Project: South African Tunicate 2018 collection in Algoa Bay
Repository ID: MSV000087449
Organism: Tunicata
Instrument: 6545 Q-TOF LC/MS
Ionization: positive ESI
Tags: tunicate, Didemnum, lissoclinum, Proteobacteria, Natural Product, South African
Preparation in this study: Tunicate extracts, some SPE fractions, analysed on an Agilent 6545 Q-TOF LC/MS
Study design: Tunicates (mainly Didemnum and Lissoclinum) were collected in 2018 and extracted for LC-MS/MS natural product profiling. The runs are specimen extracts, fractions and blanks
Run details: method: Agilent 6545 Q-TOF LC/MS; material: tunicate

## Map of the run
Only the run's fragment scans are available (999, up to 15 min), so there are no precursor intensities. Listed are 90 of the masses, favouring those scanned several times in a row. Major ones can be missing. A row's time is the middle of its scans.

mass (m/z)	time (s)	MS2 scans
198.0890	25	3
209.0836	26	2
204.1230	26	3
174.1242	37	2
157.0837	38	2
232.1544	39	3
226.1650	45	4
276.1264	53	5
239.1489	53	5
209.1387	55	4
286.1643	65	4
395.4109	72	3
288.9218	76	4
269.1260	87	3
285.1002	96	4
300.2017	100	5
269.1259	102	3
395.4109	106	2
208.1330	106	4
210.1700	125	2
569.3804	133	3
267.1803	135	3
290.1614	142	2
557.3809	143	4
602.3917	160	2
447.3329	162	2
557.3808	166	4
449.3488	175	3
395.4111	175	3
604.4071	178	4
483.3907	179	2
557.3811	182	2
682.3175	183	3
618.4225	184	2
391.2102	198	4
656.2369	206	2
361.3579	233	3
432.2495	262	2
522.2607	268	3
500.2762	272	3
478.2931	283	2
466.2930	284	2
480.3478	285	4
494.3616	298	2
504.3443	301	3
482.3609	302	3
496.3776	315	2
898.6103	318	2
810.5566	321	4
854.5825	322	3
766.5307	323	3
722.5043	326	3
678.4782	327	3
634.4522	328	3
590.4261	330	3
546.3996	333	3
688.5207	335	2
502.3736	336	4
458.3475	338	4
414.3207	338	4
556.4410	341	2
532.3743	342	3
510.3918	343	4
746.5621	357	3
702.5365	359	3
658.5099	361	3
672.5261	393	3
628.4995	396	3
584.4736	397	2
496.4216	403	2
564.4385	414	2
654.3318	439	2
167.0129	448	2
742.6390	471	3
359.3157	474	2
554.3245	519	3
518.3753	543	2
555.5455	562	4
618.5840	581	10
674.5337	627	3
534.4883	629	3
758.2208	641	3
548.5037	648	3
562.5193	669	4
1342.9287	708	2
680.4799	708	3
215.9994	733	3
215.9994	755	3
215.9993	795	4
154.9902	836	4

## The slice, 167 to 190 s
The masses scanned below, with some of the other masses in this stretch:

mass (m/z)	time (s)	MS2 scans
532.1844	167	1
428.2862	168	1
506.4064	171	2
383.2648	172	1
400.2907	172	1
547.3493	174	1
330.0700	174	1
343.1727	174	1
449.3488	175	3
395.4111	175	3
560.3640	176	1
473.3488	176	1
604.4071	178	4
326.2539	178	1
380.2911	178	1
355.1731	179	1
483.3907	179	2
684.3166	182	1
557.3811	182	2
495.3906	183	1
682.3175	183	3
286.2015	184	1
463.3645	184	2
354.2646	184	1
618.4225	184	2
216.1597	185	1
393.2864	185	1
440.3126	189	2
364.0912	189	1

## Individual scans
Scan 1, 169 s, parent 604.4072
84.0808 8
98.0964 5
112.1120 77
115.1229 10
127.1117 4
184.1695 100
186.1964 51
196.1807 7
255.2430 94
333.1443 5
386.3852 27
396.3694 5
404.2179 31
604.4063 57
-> C32H54N5O6+; most likely C32H53N5O6 as [M+H]+. No structure assigned.

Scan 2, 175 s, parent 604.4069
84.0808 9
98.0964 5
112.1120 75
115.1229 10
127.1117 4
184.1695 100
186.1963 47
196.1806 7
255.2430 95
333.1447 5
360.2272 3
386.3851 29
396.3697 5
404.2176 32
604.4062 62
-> C32H54N5O6+; most likely C32H53N5O6 as [M+H]+. No structure assigned.

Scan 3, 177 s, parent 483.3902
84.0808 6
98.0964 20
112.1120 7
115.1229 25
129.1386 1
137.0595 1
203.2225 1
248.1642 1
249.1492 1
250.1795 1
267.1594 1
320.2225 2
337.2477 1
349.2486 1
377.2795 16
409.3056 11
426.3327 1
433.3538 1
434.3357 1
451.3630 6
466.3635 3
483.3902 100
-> C26H51N4O4+; most likely C26H50N4O4 as [M+H]+. No structure assigned.

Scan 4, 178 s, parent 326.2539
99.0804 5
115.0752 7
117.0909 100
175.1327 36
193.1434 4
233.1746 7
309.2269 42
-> Mass differences fit NH3 to 309.2269. Tentatively PPG (5), CC(O)COC(C)COC(C)COC(C)COC(C)CO or a related isomer (C15H32O6, [M+NH4]+). Class: Organooxygen compounds.
Structure candidates for C15H32O6 [M+NH4]+, most likely first: PPG (5), CC(O)COC(C)COC(C)COC(C)COC(C)CO: 0.33 | OCCCOCCCOCCCOCCCOCCCO: 0.22 | CC(O)COCC(C)OCC(C)OCC(C)OCC(C)O (in silico): 0.06 | CC(O)COC(C)COCC(C)OCC(C)OCC(C)O: 0.04 | CC(O)COCC(C)OC(C)COCC(C)OC(C)CO: 0.03 | none of these: 0.32

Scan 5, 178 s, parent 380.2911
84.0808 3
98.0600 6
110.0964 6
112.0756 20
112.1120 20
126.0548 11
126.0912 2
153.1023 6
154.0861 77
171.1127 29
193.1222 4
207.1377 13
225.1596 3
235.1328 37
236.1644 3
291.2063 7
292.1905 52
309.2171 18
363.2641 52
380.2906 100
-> C21H38N3O3+; most likely C21H37N3O3 as [M+H]+. No structure assigned.

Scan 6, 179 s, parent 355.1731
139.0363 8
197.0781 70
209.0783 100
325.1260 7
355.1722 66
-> Tentative formulas, best first: C16H28NaO7+ 0.51. If right, neutral C16H28O7, [M+Na]+. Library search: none.

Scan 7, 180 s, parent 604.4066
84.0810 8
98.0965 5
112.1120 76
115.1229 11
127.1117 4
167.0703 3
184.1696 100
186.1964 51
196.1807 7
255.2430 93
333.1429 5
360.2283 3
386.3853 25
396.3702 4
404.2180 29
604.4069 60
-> C32H54N5O6+; most likely C32H53N5O6 as [M+H]+. No structure assigned.

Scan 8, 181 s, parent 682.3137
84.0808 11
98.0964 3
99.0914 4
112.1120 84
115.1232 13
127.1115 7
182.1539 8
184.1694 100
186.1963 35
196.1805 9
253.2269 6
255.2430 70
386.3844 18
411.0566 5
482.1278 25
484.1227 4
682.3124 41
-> Fragments with one fitting formula: 127.1115 C8H15O+, 115.1232 C6H15N2+, 112.1120 C7H14N+, 84.0808 C5H10N+. Tentative formulas, best first: C27H48N5O15+ 0.22. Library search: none.

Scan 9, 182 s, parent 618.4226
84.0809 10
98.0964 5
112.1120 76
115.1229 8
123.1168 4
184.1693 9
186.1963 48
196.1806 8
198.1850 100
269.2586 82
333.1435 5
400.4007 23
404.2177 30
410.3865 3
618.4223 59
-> C33H56N5O6+; most likely C33H55N5O6 as [M+H]+. No structure assigned.

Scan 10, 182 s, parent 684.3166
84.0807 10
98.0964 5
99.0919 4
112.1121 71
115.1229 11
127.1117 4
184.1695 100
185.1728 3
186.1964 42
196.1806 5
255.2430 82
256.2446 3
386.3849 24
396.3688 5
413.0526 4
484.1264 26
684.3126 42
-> Fragments with one fitting formula: 115.1229 C6H15N2+, 112.1121 C7H14N+, 98.0964 C6H12N+, 84.0807 C5H10N+. Formula: undetermined. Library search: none.

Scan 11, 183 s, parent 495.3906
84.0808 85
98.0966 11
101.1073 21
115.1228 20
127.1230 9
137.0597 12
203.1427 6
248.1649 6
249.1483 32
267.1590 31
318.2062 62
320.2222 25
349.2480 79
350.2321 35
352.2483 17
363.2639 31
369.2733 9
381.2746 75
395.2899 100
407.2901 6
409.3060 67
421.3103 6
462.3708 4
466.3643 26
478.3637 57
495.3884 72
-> Ion formula C27H51N4O4+; adduct and structure open.

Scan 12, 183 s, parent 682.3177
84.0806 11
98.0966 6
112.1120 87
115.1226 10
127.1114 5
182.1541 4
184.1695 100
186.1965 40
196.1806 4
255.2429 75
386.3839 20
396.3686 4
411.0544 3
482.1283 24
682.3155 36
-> Fragments with one fitting formula: 115.1226 C6H15N2+, 112.1120 C7H14N+, 98.0966 C6H12N+, 84.0806 C5H10N+. Formula: undetermined. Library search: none.

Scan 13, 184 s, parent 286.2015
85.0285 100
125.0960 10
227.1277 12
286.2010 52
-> Ion formula C15H28NO4+; adduct and structure open. Class: Fatty Acyls.

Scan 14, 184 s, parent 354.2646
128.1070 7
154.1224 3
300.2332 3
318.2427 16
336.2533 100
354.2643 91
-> C20H36NO4+; most likely C20H35NO4 as [M+H]+. No structure assigned.

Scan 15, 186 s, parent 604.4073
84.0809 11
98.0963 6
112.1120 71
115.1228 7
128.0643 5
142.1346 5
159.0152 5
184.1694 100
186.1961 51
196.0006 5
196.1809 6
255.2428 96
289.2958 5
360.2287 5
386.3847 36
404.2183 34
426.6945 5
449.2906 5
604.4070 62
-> C32H54N5O6+; most likely C32H53N5O6 as [M+H]+. No structure assigned.

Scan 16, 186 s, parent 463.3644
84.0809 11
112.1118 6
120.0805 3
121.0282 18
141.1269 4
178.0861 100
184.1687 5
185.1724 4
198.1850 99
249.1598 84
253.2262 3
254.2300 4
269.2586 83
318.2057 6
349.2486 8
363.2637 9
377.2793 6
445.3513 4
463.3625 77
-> C26H47N4O3+; most likely C26H46N4O3 as [M+H]+. No structure assigned. Class: Benzene and substituted derivatives.
Structure candidates for C26H46N4O3 [M+H]+, most likely first: CCCCCCCCC(=O)NCCCNCCCCNCCCNC(=O)c1ccc(O)cc1 (in silico): 0.13 | none of these: 0.87

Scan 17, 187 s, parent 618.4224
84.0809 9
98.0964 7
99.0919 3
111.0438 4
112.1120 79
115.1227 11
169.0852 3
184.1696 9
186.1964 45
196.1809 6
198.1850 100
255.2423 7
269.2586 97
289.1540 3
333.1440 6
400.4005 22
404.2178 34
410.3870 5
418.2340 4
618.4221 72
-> C33H56N5O6+; most likely C33H55N5O6 as [M+H]+. No structure assigned.

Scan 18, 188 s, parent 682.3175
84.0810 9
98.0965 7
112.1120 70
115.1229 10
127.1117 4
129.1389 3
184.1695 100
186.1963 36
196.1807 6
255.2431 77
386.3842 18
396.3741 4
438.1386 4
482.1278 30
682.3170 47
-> Fragments with one fitting formula: 115.1229 C6H15N2+, 112.1120 C7H14N+, 98.0965 C6H12N+, 84.0810 C5H10N+. Formula: undetermined. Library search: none.

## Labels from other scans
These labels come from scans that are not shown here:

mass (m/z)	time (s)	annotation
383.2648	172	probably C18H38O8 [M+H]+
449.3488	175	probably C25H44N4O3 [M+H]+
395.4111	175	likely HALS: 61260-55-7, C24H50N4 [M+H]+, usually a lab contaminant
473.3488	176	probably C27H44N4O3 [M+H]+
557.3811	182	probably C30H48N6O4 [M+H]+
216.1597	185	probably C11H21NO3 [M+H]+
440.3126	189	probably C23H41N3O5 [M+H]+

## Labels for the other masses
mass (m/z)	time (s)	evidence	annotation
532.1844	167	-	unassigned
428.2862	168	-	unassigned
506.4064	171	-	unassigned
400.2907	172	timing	probably [M+NH4]+ of the molecule that gives 383.2648 (C18H38O8)
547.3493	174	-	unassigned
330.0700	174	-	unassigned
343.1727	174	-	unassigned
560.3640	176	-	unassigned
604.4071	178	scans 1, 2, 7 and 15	probably C32H53N5O6 [M+H]+
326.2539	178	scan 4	tentatively PPG (5) or an isomer, C15H32O6 [M+NH4]+, usually a lab contaminant
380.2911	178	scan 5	probably C21H37N3O3 [M+H]+
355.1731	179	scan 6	unassigned
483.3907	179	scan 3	probably C26H50N4O4 [M+H]+
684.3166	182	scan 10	unassigned
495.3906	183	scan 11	C27H51N4O4+
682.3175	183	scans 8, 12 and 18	unassigned
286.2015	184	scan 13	C15H28NO4+
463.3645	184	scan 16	probably C26H46N4O3 [M+H]+
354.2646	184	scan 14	probably C20H35NO4 [M+H]+
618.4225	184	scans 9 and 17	probably C33H55N5O6 [M+H]+
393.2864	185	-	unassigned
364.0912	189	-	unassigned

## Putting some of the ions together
- At 172 s, 2 masses probably come from one molecule, C18H38O8: 383.2648 [M+H]+ and 400.2907 [M+NH4]+.